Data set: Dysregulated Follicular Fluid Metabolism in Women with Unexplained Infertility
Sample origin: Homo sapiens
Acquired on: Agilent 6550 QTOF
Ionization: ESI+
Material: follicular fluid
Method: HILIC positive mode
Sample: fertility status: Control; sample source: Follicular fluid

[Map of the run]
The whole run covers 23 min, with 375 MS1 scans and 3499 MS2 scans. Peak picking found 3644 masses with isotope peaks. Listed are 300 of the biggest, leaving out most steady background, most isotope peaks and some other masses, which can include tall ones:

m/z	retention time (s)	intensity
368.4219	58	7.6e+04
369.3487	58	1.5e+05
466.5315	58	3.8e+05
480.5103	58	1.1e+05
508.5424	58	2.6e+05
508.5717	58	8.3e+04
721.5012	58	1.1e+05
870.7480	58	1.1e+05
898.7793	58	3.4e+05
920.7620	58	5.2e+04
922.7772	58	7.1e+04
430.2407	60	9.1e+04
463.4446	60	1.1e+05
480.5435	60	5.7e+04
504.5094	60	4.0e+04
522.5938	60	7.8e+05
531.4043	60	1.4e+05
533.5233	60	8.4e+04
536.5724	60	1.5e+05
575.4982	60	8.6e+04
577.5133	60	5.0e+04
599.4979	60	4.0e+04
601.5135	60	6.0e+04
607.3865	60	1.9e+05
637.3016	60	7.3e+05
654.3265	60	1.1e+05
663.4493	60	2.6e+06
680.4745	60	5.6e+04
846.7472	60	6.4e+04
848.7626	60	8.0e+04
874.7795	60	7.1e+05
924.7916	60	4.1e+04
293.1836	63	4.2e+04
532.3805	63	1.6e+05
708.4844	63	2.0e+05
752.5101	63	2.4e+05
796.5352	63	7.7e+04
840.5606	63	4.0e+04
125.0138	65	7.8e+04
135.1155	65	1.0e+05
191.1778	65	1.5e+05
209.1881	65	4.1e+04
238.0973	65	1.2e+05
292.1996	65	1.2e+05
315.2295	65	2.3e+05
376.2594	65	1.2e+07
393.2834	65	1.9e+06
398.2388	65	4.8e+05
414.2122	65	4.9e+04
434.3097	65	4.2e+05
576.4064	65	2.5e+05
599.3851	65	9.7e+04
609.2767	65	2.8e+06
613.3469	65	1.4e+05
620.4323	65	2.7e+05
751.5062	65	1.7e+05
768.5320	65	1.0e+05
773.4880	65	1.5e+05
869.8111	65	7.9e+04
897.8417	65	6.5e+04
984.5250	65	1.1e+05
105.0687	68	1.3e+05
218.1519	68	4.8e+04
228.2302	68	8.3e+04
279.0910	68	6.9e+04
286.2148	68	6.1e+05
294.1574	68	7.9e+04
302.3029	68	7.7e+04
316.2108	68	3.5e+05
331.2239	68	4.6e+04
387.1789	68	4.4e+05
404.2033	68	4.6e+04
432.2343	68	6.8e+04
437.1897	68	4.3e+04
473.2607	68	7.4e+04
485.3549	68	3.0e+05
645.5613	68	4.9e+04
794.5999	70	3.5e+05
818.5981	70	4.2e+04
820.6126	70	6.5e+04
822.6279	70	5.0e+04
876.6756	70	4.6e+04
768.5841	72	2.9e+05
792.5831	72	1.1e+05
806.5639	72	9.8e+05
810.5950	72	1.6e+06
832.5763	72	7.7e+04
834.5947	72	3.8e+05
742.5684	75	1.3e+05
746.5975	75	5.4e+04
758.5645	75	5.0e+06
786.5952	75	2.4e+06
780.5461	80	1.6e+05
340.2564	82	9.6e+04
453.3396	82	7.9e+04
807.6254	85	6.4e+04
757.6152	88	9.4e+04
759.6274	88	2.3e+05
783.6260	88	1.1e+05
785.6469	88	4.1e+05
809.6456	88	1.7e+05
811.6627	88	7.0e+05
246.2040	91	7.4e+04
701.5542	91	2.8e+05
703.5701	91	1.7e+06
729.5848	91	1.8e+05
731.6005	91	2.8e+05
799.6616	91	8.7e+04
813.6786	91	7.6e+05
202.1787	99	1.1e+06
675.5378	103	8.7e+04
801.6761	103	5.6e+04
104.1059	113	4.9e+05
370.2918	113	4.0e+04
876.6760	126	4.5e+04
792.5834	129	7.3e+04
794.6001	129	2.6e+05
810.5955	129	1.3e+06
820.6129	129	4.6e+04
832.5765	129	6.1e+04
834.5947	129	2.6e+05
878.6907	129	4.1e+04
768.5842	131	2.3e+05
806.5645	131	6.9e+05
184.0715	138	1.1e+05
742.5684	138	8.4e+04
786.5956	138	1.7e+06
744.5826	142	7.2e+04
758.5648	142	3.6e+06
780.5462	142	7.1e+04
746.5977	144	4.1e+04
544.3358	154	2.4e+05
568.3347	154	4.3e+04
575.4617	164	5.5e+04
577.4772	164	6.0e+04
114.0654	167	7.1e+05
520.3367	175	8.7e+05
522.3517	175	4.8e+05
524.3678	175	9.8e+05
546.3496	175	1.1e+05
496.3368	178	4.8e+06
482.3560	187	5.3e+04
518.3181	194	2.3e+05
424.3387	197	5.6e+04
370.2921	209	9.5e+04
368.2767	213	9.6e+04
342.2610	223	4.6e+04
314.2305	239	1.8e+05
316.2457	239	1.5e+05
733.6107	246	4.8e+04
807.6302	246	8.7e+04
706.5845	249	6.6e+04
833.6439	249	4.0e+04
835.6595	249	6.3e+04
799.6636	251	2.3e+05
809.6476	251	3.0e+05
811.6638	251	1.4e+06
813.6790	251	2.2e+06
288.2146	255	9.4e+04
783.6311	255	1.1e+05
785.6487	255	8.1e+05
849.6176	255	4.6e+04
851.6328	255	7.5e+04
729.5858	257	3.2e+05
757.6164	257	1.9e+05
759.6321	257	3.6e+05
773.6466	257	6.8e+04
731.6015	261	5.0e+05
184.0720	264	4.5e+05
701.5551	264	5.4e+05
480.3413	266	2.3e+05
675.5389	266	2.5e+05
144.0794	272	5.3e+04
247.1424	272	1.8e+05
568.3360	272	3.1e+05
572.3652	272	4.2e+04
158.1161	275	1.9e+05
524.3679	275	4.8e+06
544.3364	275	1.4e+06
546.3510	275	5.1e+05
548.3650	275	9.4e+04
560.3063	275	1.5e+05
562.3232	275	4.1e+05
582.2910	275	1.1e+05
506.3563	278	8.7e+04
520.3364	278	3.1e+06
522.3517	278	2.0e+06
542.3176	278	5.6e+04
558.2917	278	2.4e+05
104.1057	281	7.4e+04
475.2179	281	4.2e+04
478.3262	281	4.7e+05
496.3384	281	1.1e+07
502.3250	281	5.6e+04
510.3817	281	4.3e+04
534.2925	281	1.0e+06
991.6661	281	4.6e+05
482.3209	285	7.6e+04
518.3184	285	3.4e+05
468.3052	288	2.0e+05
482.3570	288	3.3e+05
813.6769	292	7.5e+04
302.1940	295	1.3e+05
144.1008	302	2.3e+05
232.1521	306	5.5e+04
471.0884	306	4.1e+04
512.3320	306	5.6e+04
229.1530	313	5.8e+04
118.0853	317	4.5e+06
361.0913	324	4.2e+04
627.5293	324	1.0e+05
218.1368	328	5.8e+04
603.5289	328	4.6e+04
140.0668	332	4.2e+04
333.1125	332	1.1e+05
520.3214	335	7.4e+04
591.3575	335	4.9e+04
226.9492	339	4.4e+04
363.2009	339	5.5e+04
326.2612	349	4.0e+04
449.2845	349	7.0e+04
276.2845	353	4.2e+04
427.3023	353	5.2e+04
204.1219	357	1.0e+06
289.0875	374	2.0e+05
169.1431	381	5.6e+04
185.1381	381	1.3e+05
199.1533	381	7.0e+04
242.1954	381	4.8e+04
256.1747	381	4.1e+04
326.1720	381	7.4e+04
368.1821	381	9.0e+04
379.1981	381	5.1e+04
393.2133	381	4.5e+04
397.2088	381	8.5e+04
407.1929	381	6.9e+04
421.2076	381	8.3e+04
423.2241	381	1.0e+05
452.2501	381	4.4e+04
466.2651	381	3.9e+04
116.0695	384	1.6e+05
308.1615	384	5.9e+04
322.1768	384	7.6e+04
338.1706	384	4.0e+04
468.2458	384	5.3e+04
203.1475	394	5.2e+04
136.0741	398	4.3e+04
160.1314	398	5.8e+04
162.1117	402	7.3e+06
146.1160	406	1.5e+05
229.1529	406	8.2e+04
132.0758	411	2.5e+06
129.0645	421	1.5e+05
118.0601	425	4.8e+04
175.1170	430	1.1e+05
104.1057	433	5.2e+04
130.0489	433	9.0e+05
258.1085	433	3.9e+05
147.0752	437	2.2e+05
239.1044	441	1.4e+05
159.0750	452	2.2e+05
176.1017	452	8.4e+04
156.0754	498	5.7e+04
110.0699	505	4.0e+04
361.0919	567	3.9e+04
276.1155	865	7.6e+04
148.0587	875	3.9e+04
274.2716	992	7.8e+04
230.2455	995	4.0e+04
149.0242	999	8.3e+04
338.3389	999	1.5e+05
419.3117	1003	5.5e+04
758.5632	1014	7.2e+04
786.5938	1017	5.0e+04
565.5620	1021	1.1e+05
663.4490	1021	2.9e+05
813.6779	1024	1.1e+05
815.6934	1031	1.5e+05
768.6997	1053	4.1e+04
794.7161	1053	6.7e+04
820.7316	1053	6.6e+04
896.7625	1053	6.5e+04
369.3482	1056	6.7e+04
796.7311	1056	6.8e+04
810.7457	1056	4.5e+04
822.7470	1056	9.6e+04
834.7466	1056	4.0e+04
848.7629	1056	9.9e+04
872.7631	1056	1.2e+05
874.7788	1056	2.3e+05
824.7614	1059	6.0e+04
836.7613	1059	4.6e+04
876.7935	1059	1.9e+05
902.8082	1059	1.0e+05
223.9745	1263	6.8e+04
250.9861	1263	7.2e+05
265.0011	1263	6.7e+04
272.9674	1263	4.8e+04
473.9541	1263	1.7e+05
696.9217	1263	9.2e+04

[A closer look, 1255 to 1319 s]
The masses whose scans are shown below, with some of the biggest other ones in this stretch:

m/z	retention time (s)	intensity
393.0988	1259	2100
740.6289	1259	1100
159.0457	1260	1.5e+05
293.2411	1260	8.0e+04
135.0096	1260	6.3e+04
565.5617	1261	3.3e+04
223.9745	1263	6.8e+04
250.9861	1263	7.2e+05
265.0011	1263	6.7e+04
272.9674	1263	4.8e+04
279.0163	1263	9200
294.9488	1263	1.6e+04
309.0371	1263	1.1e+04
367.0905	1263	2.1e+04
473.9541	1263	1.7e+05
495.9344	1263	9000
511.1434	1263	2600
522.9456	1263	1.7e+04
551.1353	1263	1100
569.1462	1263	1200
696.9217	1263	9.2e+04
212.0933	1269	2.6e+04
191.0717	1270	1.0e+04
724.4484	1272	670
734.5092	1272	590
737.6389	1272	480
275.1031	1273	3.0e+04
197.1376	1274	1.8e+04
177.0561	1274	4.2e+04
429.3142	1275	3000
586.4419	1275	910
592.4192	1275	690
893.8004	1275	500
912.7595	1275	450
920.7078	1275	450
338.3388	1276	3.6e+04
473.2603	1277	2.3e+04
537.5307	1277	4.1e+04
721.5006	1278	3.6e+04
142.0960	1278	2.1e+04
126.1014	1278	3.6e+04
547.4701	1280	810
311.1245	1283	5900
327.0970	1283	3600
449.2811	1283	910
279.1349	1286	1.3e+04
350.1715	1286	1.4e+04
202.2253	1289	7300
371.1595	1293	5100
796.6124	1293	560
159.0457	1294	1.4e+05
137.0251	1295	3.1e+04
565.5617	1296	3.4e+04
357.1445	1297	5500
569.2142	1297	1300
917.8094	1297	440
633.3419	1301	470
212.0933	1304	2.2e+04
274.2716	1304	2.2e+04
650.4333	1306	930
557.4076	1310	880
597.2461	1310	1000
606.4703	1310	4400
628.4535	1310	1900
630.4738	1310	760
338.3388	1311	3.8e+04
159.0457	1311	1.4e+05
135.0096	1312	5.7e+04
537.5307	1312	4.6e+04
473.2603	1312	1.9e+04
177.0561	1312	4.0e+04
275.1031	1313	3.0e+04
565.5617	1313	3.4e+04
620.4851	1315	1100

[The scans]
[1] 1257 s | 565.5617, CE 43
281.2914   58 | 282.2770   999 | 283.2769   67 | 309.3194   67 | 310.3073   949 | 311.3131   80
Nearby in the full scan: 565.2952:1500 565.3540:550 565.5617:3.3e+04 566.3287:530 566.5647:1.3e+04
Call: [M+H]+ of C36H72N2O2; probably N-[2-(hexadecanoylamino)ethyl]octadecanamide, CCCCCCCCCCCCCCCCCC(=O)NCCNC(=O)CCCCCCCCCCCCCCC or a near isomer. (p = 0.71).
Assigned peaks:
- m/z 310.3073 C20H40NO+
- m/z 282.2770 C18H36NO+
- m/z 281.2914 C18H37N2+

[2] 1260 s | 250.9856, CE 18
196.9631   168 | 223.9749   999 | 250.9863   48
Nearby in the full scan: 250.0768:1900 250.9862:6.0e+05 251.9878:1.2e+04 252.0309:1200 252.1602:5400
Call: Reads as inorganic or metal-containing ion. This scan alone may not settle the call. (p = 0.78)

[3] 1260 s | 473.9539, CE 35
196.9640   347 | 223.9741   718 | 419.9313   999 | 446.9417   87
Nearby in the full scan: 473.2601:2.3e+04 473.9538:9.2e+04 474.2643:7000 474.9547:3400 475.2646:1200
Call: Reads as inorganic or metal-containing ion. (p = 0.80)

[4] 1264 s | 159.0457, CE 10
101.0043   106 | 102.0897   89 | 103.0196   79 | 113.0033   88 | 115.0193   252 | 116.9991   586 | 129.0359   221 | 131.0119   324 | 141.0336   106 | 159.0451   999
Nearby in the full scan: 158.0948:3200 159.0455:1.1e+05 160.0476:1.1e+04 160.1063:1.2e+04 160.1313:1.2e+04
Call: Losses from the precursor: CH2O to 129.0359, C3H6 to 116.9991, C2H6O to 113.0033. No confident formula. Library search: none.

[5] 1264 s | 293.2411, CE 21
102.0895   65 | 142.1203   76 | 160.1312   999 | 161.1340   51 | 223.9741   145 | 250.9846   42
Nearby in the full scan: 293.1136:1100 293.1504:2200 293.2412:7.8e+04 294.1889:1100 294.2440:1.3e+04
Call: [M+H]+ of C14H32N2O4; best candidate, uncertain: Edetol, CC(O)CN(CCN(CC(C)O)CC(C)O)CC(C)O. This spectrum alone may not be enough to confirm it. (p = 0.59).
Candidates for C14H32N2O4 [M+H]+, with the chance of each:
- 0.59 Edetol, CC(O)CN(CCN(CC(C)O)CC(C)O)CC(C)O
- 0.41 something else
Assigned peaks:
- m/z 160.1312 C8H18NO2+
- m/z 142.1203 C8H16NO+
- m/z 102.0895 C5H12NO+

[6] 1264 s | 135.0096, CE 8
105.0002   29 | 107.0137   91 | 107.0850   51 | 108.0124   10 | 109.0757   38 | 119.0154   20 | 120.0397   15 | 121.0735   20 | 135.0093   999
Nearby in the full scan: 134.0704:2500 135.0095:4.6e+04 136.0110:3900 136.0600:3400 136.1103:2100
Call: Losses from the precursor: CO to 107.0137, CH2O to 105.0002. No confident formula. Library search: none.

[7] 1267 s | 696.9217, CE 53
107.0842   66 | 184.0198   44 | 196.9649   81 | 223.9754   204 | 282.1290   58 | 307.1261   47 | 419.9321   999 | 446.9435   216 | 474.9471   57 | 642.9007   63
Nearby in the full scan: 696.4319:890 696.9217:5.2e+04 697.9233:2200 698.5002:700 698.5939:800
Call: Reads as inorganic or metal-containing ion. (p = 0.80)

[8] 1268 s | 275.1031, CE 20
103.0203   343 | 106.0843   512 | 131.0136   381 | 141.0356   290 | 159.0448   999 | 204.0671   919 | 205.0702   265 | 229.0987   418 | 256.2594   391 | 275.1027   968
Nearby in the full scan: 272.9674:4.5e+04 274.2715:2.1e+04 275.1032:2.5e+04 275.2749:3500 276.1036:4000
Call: No confident formula. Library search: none.

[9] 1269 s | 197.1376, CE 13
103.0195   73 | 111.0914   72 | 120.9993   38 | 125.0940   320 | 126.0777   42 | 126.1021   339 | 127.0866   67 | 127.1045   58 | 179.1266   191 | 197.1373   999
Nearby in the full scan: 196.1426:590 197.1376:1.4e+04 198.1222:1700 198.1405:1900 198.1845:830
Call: Losses from the precursor: H2O to 179.1266. No confident formula. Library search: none.

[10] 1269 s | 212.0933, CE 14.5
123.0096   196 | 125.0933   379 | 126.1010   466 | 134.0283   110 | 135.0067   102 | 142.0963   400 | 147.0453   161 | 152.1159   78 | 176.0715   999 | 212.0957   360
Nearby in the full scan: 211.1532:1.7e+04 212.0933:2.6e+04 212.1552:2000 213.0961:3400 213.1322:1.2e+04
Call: Losses from the precursor: 2 H2O to 176.0715. By mass alone: 126.1010 C6H12N3+. No confident formula. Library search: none.

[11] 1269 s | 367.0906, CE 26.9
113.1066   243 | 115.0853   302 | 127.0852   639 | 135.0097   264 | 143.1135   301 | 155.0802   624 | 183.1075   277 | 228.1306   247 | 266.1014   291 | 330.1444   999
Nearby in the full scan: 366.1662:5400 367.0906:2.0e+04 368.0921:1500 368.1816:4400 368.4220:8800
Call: By mass alone: 155.0802 C7H11N2O2+, 127.0852 C6H11N2O+, 115.0853 C5H11N2O+, 113.1066 C6H13N2+. No confident formula. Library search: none.

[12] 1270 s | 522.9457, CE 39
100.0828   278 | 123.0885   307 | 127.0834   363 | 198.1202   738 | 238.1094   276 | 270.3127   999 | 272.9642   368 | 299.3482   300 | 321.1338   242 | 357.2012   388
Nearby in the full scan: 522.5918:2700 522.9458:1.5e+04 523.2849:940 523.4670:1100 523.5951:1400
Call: No confident formula. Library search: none.

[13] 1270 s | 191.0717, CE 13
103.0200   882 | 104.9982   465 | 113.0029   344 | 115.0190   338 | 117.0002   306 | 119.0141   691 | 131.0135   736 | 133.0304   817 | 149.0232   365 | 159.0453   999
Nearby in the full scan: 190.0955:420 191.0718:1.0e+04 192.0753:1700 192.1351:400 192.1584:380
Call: Losses from the precursor: CH4O to 159.0453. No confident formula. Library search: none.

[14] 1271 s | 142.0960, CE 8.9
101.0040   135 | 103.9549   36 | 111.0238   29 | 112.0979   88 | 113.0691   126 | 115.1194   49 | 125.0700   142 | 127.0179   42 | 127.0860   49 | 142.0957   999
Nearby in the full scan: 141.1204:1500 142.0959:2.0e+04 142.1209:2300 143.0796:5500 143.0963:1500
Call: Losses from the precursor: NH3 to 125.0700. By mass alone: 125.0700 C6H9N2O+. No confident formula. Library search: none.

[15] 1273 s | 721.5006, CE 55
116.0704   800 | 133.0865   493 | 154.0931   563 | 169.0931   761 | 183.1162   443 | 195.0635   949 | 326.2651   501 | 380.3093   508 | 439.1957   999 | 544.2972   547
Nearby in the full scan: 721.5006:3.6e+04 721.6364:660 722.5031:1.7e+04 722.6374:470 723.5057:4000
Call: No confident formula. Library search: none.

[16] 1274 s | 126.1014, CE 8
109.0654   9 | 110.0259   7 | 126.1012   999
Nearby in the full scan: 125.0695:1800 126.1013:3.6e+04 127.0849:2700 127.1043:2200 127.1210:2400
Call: Ion formula C6H12N3+; adduct and structure open. This scan alone may not settle the call.

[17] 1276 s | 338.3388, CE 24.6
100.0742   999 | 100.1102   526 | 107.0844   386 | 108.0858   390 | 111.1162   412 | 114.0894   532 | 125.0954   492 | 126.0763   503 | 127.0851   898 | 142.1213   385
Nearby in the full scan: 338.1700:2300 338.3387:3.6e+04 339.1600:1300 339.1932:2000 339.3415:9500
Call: Ion formula probably C22H44NO+. This scan alone may not settle the call. Some main peaks are unassigned, so the spectrum may be mixed.

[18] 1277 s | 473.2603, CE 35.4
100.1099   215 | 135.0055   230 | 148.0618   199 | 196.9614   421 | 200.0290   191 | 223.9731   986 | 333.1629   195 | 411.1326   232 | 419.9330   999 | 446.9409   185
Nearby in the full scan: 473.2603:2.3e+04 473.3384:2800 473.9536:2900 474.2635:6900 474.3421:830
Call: No confident formula. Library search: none.

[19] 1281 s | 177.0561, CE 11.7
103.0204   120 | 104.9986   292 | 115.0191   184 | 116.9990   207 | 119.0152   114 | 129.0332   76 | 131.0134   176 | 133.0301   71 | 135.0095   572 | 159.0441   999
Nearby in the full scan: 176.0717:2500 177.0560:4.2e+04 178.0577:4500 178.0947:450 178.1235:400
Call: Likely aluminium adduct ion: AlC5H12NO4+. (p = 0.73)

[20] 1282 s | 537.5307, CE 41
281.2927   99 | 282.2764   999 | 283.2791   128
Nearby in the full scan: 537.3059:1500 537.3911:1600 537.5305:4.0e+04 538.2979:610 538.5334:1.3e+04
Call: Tentatively N-[2-(hexadecanoylamino)ethyl]hexadecanamide, CCCCCCCCCCCCCCCC(=O)NCCNC(=O)CCCCCCCCCCCCCCC or a related isomer (C34H68N2O2, [M+H]+). (p = 0.67). Likely class: Fatty Acyls.
Assigned peaks:
- m/z 282.2764 C18H36NO+
- m/z 281.2927 C18H37N2+

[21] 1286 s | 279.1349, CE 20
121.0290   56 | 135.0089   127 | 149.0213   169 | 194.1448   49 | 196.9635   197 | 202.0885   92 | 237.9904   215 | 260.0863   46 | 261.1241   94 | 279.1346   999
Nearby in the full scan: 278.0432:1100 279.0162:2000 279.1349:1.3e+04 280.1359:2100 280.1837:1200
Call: Losses from the precursor: H2O to 261.1241. No confident formula. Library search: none.

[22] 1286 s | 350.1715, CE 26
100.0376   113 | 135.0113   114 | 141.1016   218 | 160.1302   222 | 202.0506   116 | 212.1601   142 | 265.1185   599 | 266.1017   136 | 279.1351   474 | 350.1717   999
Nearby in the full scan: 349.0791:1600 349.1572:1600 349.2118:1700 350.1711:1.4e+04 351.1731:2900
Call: No confident formula. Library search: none.

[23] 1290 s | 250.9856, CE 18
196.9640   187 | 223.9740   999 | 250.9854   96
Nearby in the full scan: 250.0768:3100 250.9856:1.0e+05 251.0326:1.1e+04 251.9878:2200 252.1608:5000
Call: Reads as inorganic or metal-containing ion. This scan alone may not settle the call. (p = 0.78)

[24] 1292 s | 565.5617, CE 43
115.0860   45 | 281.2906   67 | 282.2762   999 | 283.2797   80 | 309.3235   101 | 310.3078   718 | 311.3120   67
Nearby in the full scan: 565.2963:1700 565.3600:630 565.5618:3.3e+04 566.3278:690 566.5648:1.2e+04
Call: [M+H]+ of C36H72N2O2; probably N-[2-(hexadecanoylamino)ethyl]octadecanamide, CCCCCCCCCCCCCCCCCC(=O)NCCNC(=O)CCCCCCCCCCCCCCC or a near isomer. (p = 0.71).
Assigned peaks:
- m/z 310.3078 C20H40NO+
- m/z 309.3235 C20H41N2+
- m/z 282.2762 C18H36NO+
- m/z 115.0860 C5H11N2O+

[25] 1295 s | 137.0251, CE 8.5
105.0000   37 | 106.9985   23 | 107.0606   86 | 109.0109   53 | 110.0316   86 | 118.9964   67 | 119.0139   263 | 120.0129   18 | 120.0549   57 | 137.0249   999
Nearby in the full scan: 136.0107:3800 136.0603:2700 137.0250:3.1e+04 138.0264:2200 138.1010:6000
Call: Ion formula probably C4H9O3S+. This scan alone may not settle the call.

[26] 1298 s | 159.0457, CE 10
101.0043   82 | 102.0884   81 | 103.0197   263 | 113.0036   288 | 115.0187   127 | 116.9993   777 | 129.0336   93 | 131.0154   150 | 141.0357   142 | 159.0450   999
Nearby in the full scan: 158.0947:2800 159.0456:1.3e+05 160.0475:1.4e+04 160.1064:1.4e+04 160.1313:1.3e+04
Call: Losses from the precursor: H2O to 141.0357, C2H4 to 131.0154, C3H6 to 116.9993, C2H6O to 113.0036. No confident formula. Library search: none.

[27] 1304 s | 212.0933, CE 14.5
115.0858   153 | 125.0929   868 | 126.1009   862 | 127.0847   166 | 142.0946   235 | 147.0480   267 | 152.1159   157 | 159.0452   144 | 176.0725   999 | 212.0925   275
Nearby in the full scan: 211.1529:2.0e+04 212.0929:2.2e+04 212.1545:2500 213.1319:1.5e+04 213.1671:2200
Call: Losses from the precursor: 2 H2O to 176.0725. By mass alone: 126.1009 C6H12N3+. No confident formula. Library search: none.

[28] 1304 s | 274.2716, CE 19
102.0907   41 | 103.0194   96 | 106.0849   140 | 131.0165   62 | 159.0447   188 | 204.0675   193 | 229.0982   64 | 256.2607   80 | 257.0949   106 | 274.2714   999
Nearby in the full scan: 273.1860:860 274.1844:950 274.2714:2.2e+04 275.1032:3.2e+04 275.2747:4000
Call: C16H36NO2+; most likely C16H35NO2 as [M+H]+. No structure assigned.

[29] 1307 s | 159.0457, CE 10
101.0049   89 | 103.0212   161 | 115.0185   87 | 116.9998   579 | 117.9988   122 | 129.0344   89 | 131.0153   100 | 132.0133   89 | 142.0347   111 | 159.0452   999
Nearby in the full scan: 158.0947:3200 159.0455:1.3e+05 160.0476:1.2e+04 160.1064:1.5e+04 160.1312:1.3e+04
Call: Losses from the precursor: C2H4 to 131.0153, CH2O to 129.0344, C3H6 to 116.9998. No confident formula. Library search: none.

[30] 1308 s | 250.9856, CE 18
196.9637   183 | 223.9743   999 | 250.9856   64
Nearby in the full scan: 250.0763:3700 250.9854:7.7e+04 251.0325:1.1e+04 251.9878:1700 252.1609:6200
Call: Reads as inorganic or metal-containing ion. This scan alone may not settle the call. (p = 0.78)

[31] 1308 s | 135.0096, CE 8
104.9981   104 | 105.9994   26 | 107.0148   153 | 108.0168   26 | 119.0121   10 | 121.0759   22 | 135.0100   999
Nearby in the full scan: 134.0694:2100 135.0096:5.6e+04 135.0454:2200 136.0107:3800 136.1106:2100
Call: Losses from the precursor: CO to 107.0148, CH2O to 104.9981. No confident formula. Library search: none.

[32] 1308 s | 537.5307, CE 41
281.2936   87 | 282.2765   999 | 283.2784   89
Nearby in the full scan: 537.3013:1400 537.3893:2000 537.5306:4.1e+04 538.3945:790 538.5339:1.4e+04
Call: Tentatively N-[2-(hexadecanoylamino)ethyl]hexadecanamide, CCCCCCCCCCCCCCCC(=O)NCCNC(=O)CCCCCCCCCCCCCCC or a related isomer (C34H68N2O2, [M+H]+). (p = 0.67). Likely class: Fatty Acyls.
Assigned peaks:
- m/z 282.2765 C18H36NO+

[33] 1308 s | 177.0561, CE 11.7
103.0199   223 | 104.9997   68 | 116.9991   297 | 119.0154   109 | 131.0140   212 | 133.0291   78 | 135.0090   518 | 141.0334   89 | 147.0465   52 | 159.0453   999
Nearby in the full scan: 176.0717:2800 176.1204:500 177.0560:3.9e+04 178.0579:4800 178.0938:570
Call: Likely aluminium adduct ion: AlC5H12NO4+. (p = 0.73)

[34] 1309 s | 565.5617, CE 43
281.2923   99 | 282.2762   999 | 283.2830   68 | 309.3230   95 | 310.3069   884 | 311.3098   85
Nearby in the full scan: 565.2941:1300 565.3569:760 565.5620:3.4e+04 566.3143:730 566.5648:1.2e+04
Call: [M+H]+ of C36H72N2O2; probably N-[2-(hexadecanoylamino)ethyl]octadecanamide, CCCCCCCCCCCCCCCCCC(=O)NCCNC(=O)CCCCCCCCCCCCCCC or a near isomer. (p = 0.71).
Assigned peaks:
- m/z 310.3069 C20H40NO+
- m/z 309.3230 C20H41N2+
- m/z 282.2762 C18H36NO+
- m/z 281.2923 C18H37N2+

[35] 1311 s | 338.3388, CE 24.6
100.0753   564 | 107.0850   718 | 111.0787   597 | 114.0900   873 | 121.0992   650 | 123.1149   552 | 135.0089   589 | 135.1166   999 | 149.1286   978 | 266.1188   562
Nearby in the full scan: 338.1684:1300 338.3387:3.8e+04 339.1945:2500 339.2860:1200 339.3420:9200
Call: By mass alone: 114.0900 C6H12NO+. No confident formula. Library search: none.

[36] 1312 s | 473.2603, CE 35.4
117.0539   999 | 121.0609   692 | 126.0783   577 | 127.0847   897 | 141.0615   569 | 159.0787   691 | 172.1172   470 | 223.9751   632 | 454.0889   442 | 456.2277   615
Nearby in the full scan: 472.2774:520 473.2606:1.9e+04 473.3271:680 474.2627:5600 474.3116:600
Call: By mass alone: 172.1172 C6H14N5O+, 117.0539 C5H9O3+. No confident formula. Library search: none.

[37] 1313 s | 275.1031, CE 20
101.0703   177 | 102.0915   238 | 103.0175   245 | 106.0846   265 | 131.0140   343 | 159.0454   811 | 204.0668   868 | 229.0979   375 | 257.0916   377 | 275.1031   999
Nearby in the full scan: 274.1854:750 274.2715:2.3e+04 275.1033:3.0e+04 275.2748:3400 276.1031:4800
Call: Losses from the precursor: H2O to 257.0916, CH2O2 to 229.0979. By mass alone: 101.0703 C4H9N2O+. No confident formula. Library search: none.

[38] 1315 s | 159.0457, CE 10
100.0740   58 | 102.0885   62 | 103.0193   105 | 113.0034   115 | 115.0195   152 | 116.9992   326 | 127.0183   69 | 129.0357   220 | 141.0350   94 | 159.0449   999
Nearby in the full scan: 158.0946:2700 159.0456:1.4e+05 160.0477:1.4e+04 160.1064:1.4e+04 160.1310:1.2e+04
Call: Losses from the precursor: H2O to 141.0350, CH2O to 129.0357, C3H6 to 116.9992, C2H6O to 113.0034. No confident formula. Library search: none.

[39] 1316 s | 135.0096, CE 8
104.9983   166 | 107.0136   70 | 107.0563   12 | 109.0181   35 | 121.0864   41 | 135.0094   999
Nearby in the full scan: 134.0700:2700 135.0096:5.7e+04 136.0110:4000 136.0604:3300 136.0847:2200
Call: Losses from the precursor: CO to 107.0136, CH2O to 104.9983. No confident formula. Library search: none.

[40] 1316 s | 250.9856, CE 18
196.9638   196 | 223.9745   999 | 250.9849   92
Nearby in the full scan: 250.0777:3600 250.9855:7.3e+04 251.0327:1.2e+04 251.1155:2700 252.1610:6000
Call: Reads as inorganic or metal-containing ion. This scan alone may not settle the call. (p = 0.78)

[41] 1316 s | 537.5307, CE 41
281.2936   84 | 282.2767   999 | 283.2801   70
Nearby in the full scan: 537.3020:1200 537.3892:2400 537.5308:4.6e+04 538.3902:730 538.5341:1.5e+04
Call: Tentatively N-[2-(hexadecanoylamino)ethyl]hexadecanamide, CCCCCCCCCCCCCCCC(=O)NCCNC(=O)CCCCCCCCCCCCCCC or a related isomer (C34H68N2O2, [M+H]+). (p = 0.66).
Assigned peaks:
- m/z 282.2767 C18H36NO+

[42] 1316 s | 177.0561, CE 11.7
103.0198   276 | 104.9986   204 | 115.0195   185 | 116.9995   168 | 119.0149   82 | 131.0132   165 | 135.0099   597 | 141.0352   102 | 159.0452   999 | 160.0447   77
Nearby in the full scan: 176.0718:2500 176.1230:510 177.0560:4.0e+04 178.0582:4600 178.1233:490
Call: Likely aluminium adduct ion: AlC5H12NO4+. (p = 0.73)

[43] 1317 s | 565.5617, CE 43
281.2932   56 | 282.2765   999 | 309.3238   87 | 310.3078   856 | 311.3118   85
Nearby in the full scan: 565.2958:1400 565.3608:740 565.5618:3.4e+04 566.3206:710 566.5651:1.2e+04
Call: [M+H]+ of C36H72N2O2; probably N-[2-(hexadecanoylamino)ethyl]octadecanamide, CCCCCCCCCCCCCCCCCC(=O)NCCNC(=O)CCCCCCCCCCCCCCC or a near isomer. (p = 0.72).
Assigned peaks:
- m/z 310.3078 C20H40NO+
- m/z 309.3238 C20H41N2+
- m/z 282.2765 C18H36NO+
- m/z 281.2932 C18H37N2+

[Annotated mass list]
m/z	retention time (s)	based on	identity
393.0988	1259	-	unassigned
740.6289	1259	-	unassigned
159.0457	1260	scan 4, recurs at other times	unassigned (perhaps background, or a peak's tail)
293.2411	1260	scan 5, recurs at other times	tentatively Edetol, C14H32N2O4 [M+H]+, usually a lab contaminant (perhaps background, or a peak's tail)
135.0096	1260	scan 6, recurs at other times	unassigned (perhaps background, or a peak's tail)
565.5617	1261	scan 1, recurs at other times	likely N-[2-(hexadecanoylamino)ethyl]octadecanamide or an isomer, C36H72N2O2 [M+H]+, usually a lab contaminant (perhaps background, or a peak's tail)
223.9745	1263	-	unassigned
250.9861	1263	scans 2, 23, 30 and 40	probably an inorganic or metal-containing ion
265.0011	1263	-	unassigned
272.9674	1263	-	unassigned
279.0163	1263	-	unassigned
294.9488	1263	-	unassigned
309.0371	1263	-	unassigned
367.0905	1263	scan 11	unassigned
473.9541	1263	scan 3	probably an inorganic or metal-containing ion
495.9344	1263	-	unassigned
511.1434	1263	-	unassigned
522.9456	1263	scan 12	unassigned
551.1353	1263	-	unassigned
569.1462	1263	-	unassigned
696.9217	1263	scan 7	probably an inorganic or metal-containing ion
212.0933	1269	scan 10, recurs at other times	unassigned (perhaps background, or a peak's tail)
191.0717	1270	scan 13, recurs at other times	unassigned (perhaps background, or a peak's tail)
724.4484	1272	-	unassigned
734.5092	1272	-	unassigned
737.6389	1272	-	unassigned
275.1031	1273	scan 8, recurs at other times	unassigned (perhaps background, or a peak's tail)
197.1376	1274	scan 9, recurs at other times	unassigned (perhaps background, or a peak's tail)
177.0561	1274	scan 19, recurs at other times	probably an aluminium adduct ion (perhaps background, or a peak's tail)
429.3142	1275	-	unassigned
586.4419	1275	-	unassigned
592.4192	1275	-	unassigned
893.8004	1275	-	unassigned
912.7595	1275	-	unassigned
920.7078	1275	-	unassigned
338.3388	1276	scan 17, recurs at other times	tentatively C22H44NO+ (the spectrum may be mixed) (perhaps background, or a peak's tail)
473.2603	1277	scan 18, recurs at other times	unassigned (perhaps background, or a peak's tail)
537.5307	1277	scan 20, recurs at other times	tentatively N-[2-(hexadecanoylamino)ethyl]hexadecanamide or an isomer, C34H68N2O2 [M+H]+, usually a lab contaminant (perhaps background, or a peak's tail)
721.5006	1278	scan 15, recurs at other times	unassigned (perhaps background, or a peak's tail)
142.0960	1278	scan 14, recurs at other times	unassigned (perhaps background, or a peak's tail)
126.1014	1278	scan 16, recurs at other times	probably C6H12N3+ (perhaps background, or a peak's tail)
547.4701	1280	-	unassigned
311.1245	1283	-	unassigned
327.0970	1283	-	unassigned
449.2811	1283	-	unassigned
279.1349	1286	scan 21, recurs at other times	unassigned (perhaps background, or a peak's tail)
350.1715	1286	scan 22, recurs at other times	unassigned (perhaps background, or a peak's tail)
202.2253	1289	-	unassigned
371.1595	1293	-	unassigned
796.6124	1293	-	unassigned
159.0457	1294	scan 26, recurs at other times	unassigned (perhaps background, or a peak's tail)
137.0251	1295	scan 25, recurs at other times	tentatively C4H9O3S+ (perhaps background, or a peak's tail)
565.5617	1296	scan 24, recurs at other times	likely N-[2-(hexadecanoylamino)ethyl]octadecanamide or an isomer, C36H72N2O2 [M+H]+, usually a lab contaminant (perhaps background, or a peak's tail)
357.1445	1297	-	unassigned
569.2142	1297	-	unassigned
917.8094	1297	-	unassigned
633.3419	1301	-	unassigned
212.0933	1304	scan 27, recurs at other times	unassigned (perhaps background, or a peak's tail)
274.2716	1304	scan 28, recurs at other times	probably C16H35NO2 [M+H]+ (perhaps background, or a peak's tail)
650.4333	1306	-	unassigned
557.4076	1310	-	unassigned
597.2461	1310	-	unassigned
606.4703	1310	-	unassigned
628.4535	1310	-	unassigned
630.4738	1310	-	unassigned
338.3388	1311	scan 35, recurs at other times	unassigned (perhaps background, or a peak's tail)
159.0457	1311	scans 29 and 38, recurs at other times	unassigned (perhaps background, or a peak's tail)
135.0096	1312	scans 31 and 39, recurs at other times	unassigned (perhaps background, or a peak's tail)
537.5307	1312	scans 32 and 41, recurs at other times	tentatively N-[2-(hexadecanoylamino)ethyl]hexadecanamide or an isomer, C34H68N2O2 [M+H]+, usually a lab contaminant (perhaps background, or a peak's tail)
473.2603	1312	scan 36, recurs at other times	unassigned (perhaps background, or a peak's tail)
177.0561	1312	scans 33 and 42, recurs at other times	probably an aluminium adduct ion (perhaps background, or a peak's tail)
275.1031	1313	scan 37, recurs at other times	unassigned (perhaps background, or a peak's tail)
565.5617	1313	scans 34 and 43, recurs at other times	likely N-[2-(hexadecanoylamino)ethyl]octadecanamide or an isomer, C36H72N2O2 [M+H]+, usually a lab contaminant (perhaps background, or a peak's tail)
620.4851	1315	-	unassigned